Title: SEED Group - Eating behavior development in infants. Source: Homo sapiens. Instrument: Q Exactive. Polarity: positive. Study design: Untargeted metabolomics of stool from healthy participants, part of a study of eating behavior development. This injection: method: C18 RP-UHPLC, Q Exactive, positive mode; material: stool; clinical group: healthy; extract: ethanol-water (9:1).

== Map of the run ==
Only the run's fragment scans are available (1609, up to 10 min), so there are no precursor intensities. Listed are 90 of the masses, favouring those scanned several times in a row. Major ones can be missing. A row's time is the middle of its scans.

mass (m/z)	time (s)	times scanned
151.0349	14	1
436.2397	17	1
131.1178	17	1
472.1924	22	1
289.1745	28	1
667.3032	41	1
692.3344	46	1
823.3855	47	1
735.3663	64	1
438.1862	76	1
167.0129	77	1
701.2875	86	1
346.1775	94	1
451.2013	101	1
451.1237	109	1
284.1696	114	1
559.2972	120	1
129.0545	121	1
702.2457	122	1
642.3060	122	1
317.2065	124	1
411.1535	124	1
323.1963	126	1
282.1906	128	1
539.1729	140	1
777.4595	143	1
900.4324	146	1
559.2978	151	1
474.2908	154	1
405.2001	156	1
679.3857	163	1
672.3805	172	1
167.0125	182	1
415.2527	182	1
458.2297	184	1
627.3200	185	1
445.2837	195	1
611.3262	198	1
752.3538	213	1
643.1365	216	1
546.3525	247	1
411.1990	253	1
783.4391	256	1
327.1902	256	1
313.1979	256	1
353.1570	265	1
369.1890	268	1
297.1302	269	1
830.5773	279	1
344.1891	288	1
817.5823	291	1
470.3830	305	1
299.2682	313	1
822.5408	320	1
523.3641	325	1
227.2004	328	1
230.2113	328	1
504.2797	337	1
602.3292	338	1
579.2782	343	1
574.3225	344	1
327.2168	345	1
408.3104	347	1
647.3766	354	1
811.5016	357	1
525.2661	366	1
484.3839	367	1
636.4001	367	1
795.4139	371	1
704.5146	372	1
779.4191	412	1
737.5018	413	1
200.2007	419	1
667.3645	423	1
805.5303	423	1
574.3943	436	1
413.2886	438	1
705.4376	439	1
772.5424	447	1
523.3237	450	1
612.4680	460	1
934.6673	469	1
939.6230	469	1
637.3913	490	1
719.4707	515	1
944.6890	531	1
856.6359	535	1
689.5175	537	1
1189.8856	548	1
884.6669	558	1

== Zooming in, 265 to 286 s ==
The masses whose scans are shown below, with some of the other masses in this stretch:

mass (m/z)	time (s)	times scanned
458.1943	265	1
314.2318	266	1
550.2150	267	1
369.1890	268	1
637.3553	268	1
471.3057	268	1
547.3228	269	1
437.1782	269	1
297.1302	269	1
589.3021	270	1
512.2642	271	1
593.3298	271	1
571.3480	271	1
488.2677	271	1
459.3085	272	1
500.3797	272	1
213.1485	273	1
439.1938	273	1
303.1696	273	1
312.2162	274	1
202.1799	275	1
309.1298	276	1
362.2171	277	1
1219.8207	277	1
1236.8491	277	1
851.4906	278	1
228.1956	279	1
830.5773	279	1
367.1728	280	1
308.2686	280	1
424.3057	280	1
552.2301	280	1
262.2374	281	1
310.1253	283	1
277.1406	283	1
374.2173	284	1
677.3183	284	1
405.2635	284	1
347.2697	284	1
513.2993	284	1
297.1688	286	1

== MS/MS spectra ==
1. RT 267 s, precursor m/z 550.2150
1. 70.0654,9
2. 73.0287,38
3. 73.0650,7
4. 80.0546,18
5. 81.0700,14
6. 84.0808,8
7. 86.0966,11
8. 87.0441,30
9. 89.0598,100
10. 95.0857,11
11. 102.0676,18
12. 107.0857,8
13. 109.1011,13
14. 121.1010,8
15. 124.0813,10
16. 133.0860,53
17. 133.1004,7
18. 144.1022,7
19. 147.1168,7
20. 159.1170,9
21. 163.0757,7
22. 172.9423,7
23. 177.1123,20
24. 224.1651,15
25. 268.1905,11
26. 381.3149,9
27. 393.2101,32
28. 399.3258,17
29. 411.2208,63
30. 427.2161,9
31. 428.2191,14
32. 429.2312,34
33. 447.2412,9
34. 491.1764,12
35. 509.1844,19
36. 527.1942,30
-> Small ions: 159.1170 C12H15+, 147.1168 C11H15+, 144.1022 C7H14NO2+, 121.1010 C9H13+, 109.1011 C8H13+, 107.0857 C8H11+, 95.0857 C7H11+, 89.0598 C4H9O2+, 87.0441 C4H7O2+, 86.0966 C5H12N+, 84.0808 C5H10N+, 81.0700 C6H9+, 73.0650 C4H9O+, 73.0287 C3H5O2+, 70.0654 C4H8N+. Formula candidates: C23H36NO14+, score 0.29.

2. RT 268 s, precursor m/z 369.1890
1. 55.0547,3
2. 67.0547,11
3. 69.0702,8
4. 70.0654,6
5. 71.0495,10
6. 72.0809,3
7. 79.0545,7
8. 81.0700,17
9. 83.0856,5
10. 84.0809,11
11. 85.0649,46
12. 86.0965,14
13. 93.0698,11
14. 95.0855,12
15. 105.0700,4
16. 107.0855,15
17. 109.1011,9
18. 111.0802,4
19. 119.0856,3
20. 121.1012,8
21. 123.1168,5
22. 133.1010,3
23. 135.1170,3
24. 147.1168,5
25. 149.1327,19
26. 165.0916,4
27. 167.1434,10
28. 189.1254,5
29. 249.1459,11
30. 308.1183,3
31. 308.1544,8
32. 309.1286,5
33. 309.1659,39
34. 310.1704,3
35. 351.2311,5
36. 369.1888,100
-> Mass differences fit C6H12O6 to 189.1254. Small ions: 167.1434 C11H19O+, 165.0916 C10H13O2+, 149.1327 C11H17+, 147.1168 C11H15+, 135.1170 C10H15+, 123.1168 C9H15+, 121.1012 C9H13+, 119.0856 C9H11+, 109.1011 C8H13+, 107.0855 C8H11+, 105.0700 C8H9+, 95.0855 C7H11+, 93.0698 C7H9+, 86.0965 C5H12N+, 85.0649 C5H9O+, 84.0809 C5H10N+, 83.0856 C6H11+, 81.0700 C6H9+, 79.0545 C6H7+, 72.0809 C4H10N+, 71.0495 C4H7O+, 70.0654 C4H8N+, 69.0702 C5H9+, 67.0547 C5H7+, 55.0547 C4H7+.

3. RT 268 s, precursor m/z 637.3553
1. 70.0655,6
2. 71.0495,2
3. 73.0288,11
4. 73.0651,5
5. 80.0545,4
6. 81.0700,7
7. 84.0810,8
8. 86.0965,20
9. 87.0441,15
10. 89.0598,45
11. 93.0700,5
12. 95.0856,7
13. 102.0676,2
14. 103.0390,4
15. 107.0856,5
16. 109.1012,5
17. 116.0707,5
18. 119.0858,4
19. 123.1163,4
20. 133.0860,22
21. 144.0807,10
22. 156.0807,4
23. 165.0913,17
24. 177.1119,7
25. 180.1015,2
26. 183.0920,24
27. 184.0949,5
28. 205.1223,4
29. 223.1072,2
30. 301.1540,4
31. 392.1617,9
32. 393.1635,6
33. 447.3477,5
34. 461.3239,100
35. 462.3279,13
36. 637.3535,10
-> Mass differences fit C6H8O6 to 461.3239. Small ions: 144.0807 C10H10N+, 95.0856 C7H11+, 89.0598 C4H9O2+, 87.0441 C4H7O2+, 86.0965 C5H12N+, 84.0810 C5H10N+, 81.0700 C6H9+, 73.0288 C3H5O2+, 70.0655 C4H8N+.

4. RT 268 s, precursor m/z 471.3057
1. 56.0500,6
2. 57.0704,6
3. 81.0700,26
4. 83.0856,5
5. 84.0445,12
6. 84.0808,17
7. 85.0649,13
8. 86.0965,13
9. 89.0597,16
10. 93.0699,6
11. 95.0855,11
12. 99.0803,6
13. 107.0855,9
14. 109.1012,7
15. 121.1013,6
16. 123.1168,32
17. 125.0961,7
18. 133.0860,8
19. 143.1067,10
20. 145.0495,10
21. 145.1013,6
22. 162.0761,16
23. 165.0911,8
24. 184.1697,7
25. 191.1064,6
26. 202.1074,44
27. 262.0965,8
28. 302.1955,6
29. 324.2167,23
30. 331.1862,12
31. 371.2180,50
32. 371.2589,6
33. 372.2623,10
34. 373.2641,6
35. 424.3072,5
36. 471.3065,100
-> Tentative composition C24H43N2O7+. This scan alone may not settle the call. Confidence 0.76.
Assigned peaks:
  56.0500: C3H6N+
  57.0704: C4H9+
  81.0700: C6H9+
  83.0856: C6H11+
  84.0445: C4H6NO+
  84.0808: C5H10N+
  85.0649: C5H9O+
  86.0965: C5H12N+
  93.0699: C7H9+
  95.0855: C7H11+
  99.0803: C6H11O+
  107.0855: C8H11+
  109.1012: C8H13+
  121.1013: C9H13+
  123.1168: C9H15+
  125.0961: C8H13O+
  143.1067: C8H15O2+
  145.0495: C6H9O4+
  145.1013: C11H13+
  162.0761: C6H12NO4+
  165.0911: C10H13O2+
  184.1697: C11H22NO+
  191.1064: C12H15O2+
  202.1074: C9H16NO4+
  302.1955: C15H28NO5+
  324.2167: C18H30NO4+
  331.1862: C15H27N2O6+
  371.2180: C18H31N2O6+
  471.3065: precursor

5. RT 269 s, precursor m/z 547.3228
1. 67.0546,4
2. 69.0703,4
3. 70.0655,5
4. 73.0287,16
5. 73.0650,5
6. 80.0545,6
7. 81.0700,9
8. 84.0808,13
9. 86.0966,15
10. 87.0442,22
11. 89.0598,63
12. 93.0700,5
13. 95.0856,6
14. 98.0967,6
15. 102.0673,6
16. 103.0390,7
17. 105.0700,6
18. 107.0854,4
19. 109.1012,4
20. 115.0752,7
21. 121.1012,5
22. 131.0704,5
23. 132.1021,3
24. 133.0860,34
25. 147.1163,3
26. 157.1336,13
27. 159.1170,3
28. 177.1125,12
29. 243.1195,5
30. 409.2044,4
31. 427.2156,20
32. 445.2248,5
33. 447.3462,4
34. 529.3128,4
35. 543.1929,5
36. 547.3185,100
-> Formula candidates: C26H47N2O10+, score 0.70; C27H43N6O6+, score 0.10. If right, neutral C26H46N2O10, [M+H]+. If C26H47N2O10+: assigned product ions: 529.3128 C26H45N2O9+, 243.1195 C7H19N2O7+, 177.1125 C8H17O4+, 159.1170 C12H15+, 157.1336 C8H17N2O+, 147.1163 C11H15+, 132.1021 C6H14NO2+, 131.0704 C6H11O3+, 121.1012 C9H13+, 115.0752 C6H11O2+, 109.1012 C8H13+, 107.0854 C8H11+, 105.0700 C8H9+, 103.0390 C4H7O3+, 98.0967 C6H12N+, 95.0856 C7H11+, 93.0700 C7H9+, 89.0598 C4H9O2+, 87.0442 C4H7O2+, 86.0966 C5H12N+, 84.0808 C5H10N+, 81.0700 C6H9+, 73.0650 C4H9O+, 73.0287 C3H5O2+, 70.0655 C4H8N+, 69.0703 C5H9+, 67.0546 C5H7+.

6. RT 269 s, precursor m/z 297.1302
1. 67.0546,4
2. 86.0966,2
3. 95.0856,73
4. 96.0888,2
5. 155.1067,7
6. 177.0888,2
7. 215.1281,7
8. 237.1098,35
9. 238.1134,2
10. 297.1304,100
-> Ion C13H22NaO6+, likely [M+Na]+ of C13H22O6; structure open. Confidence 0.87.
Structure candidates for C13H22O6 [M+Na]+, most likely first:
  (3,5-diacetyloxy-2,4-dimethylpentyl) acetate, CC(=O)OCC(C)C(OC(C)=O)C(C)COC(C)=O, p=5%
  2,2-bis(acetyloxymethyl)pentyl acetate, CCCC(COC(C)=O)(COC(C)=O)COC(C)=O, p=5%
  4,7-diacetyloxyheptyl acetate, CC(=O)OCCCC(CCCOC(C)=O)OC(C)=O, p=4%
  not listed, p=86%
Assigned peaks:
  67.0546: C5H7+
  95.0856: C7H11+
  155.1067: C9H15O2+
  215.1281: C11H19O4+ (loss of C2H3NaO2)
  237.1098: C11H18NaO4+ (loss of C2H4O2)
  297.1304: precursor

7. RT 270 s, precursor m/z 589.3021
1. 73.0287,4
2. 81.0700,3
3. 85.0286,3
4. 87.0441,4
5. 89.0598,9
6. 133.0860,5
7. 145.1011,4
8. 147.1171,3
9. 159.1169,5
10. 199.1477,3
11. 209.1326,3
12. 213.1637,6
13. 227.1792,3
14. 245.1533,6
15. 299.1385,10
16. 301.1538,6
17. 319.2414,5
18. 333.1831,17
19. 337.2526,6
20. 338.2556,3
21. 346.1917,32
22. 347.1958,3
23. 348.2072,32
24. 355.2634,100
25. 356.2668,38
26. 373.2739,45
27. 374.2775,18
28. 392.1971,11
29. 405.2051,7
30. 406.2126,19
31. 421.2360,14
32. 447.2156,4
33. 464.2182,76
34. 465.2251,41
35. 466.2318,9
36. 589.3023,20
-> Tentative composition C33H41N4O6+. Confidence 0.59.
Structure candidates for C33H40N4O6 [M+H]+, most likely first:
  C=CC1=C(C)C(CC2=NC(=Cc3[nH]c(CC4NC(=O)C(C)=C4CC)c(C)c3CCC(=O)O)C(CCC(=O)O)=C2C)NC1=O, p=38%
  not listed, p=62%
Assigned peaks:
  145.1011: C11H13+
  159.1169: C12H15+
  213.1637: C16H21+
  245.1533: C16H21O2+
  299.1385: C17H19N2O3+
  301.1538: C17H21N2O3+
  319.2414: C24H31+
  333.1831: C21H23N3O+•
  337.2526: C24H33O+
  346.1917: C22H24N3O+
  348.2072: C22H26N3O+
  355.2634: C24H35O2+
  392.1971: C23H26N3O3+
  405.2051: C26H29O4+
  406.2126: C24H28N3O3+
  447.2156: C28H31O5+
  464.2182: C26H30N3O5+
  466.2318: C26H32N3O5+
  589.3023: precursor

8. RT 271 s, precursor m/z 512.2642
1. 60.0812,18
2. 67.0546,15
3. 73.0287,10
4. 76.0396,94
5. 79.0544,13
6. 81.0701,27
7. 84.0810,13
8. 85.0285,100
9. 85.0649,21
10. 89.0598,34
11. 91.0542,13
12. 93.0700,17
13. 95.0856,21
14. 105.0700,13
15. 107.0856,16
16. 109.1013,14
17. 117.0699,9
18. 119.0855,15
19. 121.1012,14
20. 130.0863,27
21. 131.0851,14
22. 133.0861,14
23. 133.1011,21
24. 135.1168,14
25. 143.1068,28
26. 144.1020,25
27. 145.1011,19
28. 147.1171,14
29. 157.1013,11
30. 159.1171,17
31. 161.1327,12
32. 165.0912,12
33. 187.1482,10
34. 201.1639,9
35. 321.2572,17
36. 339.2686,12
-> Formula candidates: C29H38NO7+, score 0.82. If C29H38NO7+: fragment formulas: 339.2686 C24H35O+, 321.2572 C24H33+, 201.1639 C15H21+, 187.1482 C14H19+, 165.0912 C10H13O2+, 161.1327 C12H17+, 159.1171 C12H15+, 157.1013 C12H13+, 147.1171 C11H15+, 145.1011 C11H13+, 144.1020 C7H14NO2+, 143.1068 C8H15O2+, 135.1168 C10H15+, 131.0851 C10H11+, 130.0863 C6H12NO2+, 121.1012 C9H13+, 119.0855 C9H11+, 117.0699 C9H9+, 109.1013 C8H13+, 107.0856 C8H11+, 105.0700 C8H9+, 95.0856 C7H11+, 93.0700 C7H9+, 91.0542 C7H7+, 85.0649 C5H9O+, 85.0285 C4H5O2+, 84.0810 C5H10N+, 81.0701 C6H9+, 79.0544 C6H7+, 76.0396 C2H6NO2+, 73.0287 C3H5O2+, 67.0546 C5H7+, 60.0812 C3H10N+.

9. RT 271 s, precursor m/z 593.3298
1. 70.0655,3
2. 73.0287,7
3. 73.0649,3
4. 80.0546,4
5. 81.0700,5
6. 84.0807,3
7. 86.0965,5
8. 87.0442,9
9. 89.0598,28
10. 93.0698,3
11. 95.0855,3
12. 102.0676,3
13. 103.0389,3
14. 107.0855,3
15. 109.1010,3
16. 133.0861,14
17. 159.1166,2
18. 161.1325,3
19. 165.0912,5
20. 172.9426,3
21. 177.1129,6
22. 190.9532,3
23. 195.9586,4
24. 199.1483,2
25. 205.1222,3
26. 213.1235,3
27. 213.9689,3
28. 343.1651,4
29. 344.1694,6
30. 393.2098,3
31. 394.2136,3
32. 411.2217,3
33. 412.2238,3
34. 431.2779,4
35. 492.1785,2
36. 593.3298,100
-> Mass differences fit C6H10O5 to 431.2779. Small ions: 161.1325 C12H17+, 159.1166 C12H15+, 109.1010 C8H13+, 107.0855 C8H11+, 103.0389 C4H7O3+, 95.0855 C7H11+, 93.0698 C7H9+, 89.0598 C4H9O2+, 87.0442 C4H7O2+, 86.0965 C5H12N+, 84.0807 C5H10N+, 81.0700 C6H9+, 73.0649 C4H9O+, 73.0287 C3H5O2+, 70.0655 C4H8N+.

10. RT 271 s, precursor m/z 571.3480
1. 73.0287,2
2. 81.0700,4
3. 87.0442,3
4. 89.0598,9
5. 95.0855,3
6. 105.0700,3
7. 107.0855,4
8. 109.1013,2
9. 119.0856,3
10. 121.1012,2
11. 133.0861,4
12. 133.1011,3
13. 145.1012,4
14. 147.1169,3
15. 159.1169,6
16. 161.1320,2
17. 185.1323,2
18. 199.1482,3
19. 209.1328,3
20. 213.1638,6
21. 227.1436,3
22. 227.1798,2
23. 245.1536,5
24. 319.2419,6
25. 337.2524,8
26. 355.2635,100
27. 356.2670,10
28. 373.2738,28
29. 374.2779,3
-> Ion C30H51O10+, likely [M+H]+ of C30H50O10; structure open. Some main peaks are unassigned, so the spectrum may be mixed.

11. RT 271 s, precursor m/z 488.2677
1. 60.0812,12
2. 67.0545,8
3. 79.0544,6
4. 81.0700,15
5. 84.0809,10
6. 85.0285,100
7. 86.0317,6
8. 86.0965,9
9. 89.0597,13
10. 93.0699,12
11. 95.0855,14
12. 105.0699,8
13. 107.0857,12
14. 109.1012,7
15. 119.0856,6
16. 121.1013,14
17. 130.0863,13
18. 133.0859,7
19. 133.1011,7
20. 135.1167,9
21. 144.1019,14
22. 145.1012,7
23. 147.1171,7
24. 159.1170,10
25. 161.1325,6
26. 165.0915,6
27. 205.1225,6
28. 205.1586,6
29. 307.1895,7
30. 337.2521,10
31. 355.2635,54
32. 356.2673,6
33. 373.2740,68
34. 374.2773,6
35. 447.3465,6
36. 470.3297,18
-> Ion C24H42NO7S+, likely [M+NH4]+ of C24H38O7S; structure open. This scan alone may not settle the call. Confidence 0.70.
Assigned peaks:
  67.0545: C5H7+
  79.0544: C6H7+
  81.0700: C6H9+
  85.0285: C4H5O2+
  93.0699: C7H9+
  95.0855: C7H11+
  105.0699: C8H9+
  107.0857: C8H11+
  109.1012: C8H13+
  119.0856: C9H11+
  121.1013: C9H13+
  135.1167: C10H15+
  145.1012: C11H13+
  147.1171: C11H15+
  159.1170: C12H15+
  161.1325: C12H17+
  165.0915: C10H13O2+
  205.1225: C13H17O2+
  205.1586: C14H21O+
  307.1895: C18H27O4+

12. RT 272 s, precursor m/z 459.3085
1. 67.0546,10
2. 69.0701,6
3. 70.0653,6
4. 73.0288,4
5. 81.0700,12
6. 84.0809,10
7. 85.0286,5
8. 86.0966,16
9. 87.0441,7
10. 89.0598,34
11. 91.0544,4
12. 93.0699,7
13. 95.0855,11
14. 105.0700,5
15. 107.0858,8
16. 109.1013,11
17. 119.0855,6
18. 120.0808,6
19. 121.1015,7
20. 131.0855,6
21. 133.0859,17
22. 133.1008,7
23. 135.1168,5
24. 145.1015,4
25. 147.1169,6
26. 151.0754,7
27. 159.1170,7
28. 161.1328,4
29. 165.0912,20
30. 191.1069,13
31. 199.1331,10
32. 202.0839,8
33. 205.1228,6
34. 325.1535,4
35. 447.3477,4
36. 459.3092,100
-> Small ions: 161.1328 C12H17+, 159.1170 C12H15+, 147.1169 C11H15+, 145.1015 C11H13+, 135.1168 C10H15+, 131.0855 C10H11+, 121.1015 C9H13+, 120.0808 C8H10N+, 119.0855 C9H11+, 109.1013 C8H13+, 107.0858 C8H11+, 105.0700 C8H9+, 95.0855 C7H11+, 93.0699 C7H9+, 91.0544 C7H7+, 89.0598 C4H9O2+, 87.0441 C4H7O2+, 86.0966 C5H12N+, 85.0286 C4H5O2+, 84.0809 C5H10N+, 81.0700 C6H9+, 73.0288 C3H5O2+, 70.0653 C4H8N+, 69.0701 C5H9+, 67.0546 C5H7+.

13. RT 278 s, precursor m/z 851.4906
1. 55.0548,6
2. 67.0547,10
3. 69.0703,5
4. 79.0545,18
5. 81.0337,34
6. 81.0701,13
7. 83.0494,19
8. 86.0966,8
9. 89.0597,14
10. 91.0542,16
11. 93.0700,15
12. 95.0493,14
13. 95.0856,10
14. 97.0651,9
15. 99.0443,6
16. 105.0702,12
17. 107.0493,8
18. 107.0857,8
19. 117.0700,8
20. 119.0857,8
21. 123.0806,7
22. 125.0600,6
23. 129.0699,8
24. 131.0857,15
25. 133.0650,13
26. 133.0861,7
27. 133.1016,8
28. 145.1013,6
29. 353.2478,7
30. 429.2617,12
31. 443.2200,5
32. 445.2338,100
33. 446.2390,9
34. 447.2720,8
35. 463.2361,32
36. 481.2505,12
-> Small ions: 145.1013 C11H13+, 131.0857 C10H11+, 129.0699 C10H9+, 125.0600 C7H9O2+, 123.0806 C8H11O+, 119.0857 C9H11+, 117.0700 C9H9+, 107.0857 C8H11+, 107.0493 C7H7O+, 105.0702 C8H9+, 99.0443 C5H7O2+, 97.0651 C6H9O+, 95.0856 C7H11+, 95.0493 C6H7O+, 93.0700 C7H9+, 91.0542 C7H7+, 89.0597 C4H9O2+, 86.0966 C5H12N+, 83.0494 C5H7O+, 81.0701 C6H9+, 81.0337 C5H5O+, 79.0545 C6H7+, 69.0703 C5H9+, 67.0547 C5H7+, 55.0548 C4H7+.

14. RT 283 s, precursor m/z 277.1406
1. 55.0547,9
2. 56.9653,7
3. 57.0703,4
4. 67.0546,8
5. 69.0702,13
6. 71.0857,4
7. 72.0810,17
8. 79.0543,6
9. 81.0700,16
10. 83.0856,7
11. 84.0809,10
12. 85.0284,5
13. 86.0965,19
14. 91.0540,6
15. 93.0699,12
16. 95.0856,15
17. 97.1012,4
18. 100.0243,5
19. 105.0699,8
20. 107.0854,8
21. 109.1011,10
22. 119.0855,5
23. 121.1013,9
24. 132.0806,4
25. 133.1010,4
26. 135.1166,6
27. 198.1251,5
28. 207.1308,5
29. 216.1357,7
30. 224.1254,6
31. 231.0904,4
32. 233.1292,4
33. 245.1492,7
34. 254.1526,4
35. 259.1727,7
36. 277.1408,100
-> Small ions: 135.1166 C10H15+, 132.0806 C9H10N+, 121.1013 C9H13+, 119.0855 C9H11+, 109.1011 C8H13+, 107.0854 C8H11+, 105.0699 C8H9+, 97.1012 C7H13+, 95.0856 C7H11+, 93.0699 C7H9+, 91.0540 C7H7+, 86.0965 C5H12N+, 85.0284 C4H5O2+, 84.0809 C5H10N+, 83.0856 C6H11+, 81.0700 C6H9+, 79.0543 C6H7+, 72.0810 C4H10N+, 71.0857 C5H11+, 69.0702 C5H9+, 67.0546 C5H7+, 57.0703 C4H9+, 55.0547 C4H7+.

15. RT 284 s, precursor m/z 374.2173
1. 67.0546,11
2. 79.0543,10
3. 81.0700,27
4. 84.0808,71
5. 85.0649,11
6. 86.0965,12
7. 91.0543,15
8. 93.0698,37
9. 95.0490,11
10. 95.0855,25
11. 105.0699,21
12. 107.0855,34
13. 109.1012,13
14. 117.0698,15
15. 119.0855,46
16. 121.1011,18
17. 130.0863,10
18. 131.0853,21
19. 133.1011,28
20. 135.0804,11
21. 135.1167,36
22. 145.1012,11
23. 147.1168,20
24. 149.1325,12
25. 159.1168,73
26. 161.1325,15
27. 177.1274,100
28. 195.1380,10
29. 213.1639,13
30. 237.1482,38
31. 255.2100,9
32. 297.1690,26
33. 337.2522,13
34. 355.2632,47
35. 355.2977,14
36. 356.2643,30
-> Tentative composition C18H32NO7+. This scan alone may not settle the call. Confidence 0.82.
Assigned peaks:
  67.0546: C5H7+
  79.0543: C6H7+
  81.0700: C6H9+
  85.0649: C5H9O+
  91.0543: C7H7+
  93.0698: C7H9+
  95.0490: C6H7O+
  95.0855: C7H11+
  105.0699: C8H9+
  107.0855: C8H11+
  109.1012: C8H13+
  117.0698: C9H9+
  119.0855: C9H11+
  121.1011: C9H13+
  131.0853: C10H11+
  135.0804: C9H11O+
  135.1167: C10H15+
  145.1012: C11H13+
  147.1168: C11H15+
  149.1325: C11H17+
  159.1168: C12H15+
  161.1325: C12H17+
  177.1274: C12H17O+
  195.1380: C12H19O2+
  213.1639: C16H21+
  237.1482: C14H21O3+
  297.1690: C16H25O5+ (loss of C2H7NO2)

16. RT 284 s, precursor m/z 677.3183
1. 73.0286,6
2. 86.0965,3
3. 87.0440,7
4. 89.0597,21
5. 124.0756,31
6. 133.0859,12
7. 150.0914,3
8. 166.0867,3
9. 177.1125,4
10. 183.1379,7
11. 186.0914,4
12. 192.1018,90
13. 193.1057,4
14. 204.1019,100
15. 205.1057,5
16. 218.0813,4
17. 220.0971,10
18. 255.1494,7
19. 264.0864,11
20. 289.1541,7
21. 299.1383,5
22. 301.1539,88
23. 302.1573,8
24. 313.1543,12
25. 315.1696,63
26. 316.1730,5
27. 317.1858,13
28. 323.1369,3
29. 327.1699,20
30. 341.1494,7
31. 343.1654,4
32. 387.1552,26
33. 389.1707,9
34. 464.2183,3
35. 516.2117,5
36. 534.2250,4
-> Small ions: 124.0756 C7H10NO+, 89.0597 C4H9O2+, 87.0440 C4H7O2+, 73.0286 C3H5O2+.

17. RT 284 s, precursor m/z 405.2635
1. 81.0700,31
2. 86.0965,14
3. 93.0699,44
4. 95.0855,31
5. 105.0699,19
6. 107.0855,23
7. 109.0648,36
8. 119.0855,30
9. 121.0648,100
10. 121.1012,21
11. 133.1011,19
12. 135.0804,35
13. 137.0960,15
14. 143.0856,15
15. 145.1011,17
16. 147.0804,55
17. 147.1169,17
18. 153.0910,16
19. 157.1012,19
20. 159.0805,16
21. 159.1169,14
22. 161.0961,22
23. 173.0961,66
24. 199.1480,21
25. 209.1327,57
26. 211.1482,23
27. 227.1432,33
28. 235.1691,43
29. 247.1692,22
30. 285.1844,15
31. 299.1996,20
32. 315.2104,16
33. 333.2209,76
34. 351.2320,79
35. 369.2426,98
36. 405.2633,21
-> Mass differences fit 2 H2O to 369.2426, 3 H2O to 351.2320. Small ions: 159.1169 C12H15+, 157.1012 C12H13+, 147.1169 C11H15+, 145.1011 C11H13+, 143.0856 C11H11+, 137.0960 C9H13O+, 135.0804 C9H11O+, 121.1012 C9H13+, 121.0648 C8H9O+, 119.0855 C9H11+, 109.0648 C7H9O+, 107.0855 C8H11+, 105.0699 C8H9+, 95.0855 C7H11+, 93.0699 C7H9+, 86.0965 C5H12N+, 81.0700 C6H9+.

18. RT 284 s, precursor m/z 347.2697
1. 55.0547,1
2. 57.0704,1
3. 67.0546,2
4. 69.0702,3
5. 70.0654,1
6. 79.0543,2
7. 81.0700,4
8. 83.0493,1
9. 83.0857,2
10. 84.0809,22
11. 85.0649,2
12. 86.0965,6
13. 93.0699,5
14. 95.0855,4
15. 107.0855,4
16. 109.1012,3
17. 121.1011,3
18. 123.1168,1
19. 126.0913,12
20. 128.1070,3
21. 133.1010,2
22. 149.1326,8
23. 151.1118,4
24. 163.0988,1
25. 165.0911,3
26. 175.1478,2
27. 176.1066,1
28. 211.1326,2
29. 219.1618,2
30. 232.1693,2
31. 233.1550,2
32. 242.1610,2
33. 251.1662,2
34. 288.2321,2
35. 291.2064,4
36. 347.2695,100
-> Mass differences fit C4H8 to 291.2064. Small ions: 151.1118 C10H15O+, 149.1326 C11H17+, 128.1070 C7H14NO+, 126.0913 C7H12NO+, 123.1168 C9H15+, 121.1011 C9H13+, 109.1012 C8H13+, 107.0855 C8H11+, 95.0855 C7H11+, 93.0699 C7H9+, 86.0965 C5H12N+, 85.0649 C5H9O+, 84.0809 C5H10N+, 83.0857 C6H11+, 83.0493 C5H7O+, 81.0700 C6H9+, 79.0543 C6H7+, 70.0654 C4H8N+, 69.0702 C5H9+, 67.0546 C5H7+, 57.0704 C4H9+, 55.0547 C4H7+. Formula candidates: C21H35N2O2+, score 0.48.

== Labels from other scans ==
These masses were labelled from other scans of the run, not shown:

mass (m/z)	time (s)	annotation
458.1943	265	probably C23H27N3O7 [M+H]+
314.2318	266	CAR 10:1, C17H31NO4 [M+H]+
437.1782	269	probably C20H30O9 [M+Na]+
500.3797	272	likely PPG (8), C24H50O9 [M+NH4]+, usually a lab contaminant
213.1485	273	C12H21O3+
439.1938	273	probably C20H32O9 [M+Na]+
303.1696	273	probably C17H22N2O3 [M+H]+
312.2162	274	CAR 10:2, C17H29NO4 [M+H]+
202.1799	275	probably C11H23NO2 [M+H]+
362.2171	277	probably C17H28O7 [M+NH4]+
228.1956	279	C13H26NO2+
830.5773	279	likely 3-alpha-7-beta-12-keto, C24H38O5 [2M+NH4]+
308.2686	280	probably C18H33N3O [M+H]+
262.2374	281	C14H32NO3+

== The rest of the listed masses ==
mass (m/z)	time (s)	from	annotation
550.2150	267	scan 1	unknown
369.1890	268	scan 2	unknown
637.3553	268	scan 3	unknown
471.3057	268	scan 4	tentatively C24H43N2O7+
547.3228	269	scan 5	unknown
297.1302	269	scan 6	probably C13H22O6 [M+Na]+
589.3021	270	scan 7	tentatively C33H41N4O6+
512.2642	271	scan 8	unknown
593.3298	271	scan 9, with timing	probably [M+Na]+ of the molecule that gives 571.3480 (C30H50O10)
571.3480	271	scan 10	probably C30H50O10 [M+H]+ (the spectrum may be mixed)
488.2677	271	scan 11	probably C24H38O7S [M+NH4]+
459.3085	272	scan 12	unknown
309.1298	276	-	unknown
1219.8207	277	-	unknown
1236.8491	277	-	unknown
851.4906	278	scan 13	unknown
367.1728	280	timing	probably [M+Na]+ of the molecule that gives 362.2171 (C17H28O7)
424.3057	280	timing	probably [M+NH4]+ of the molecule that gives 830.5773 (likely 3-alpha-7-beta-12-keto)
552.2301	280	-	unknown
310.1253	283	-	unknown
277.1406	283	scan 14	unknown
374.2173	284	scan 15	tentatively C18H32NO7+
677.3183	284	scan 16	unknown
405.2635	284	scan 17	unknown
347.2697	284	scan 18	unknown
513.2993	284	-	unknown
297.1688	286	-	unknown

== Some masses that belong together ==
- At 271 s, 2 masses probably come from one molecule, C30H50O10: 571.3480 [M+H]+ and 593.3298 [M+Na]+.
- At 277 s, 2 masses probably come from one molecule, C17H28O7: 362.2171 [M+NH4]+ and 367.1728 [M+Na]+.
- At 279 s, 2 masses probably come from one molecule, likely 3-alpha-7-beta-12-keto (C24H38O5): 830.5773 [2M+NH4]+ and 424.3057 [M+NH4]+.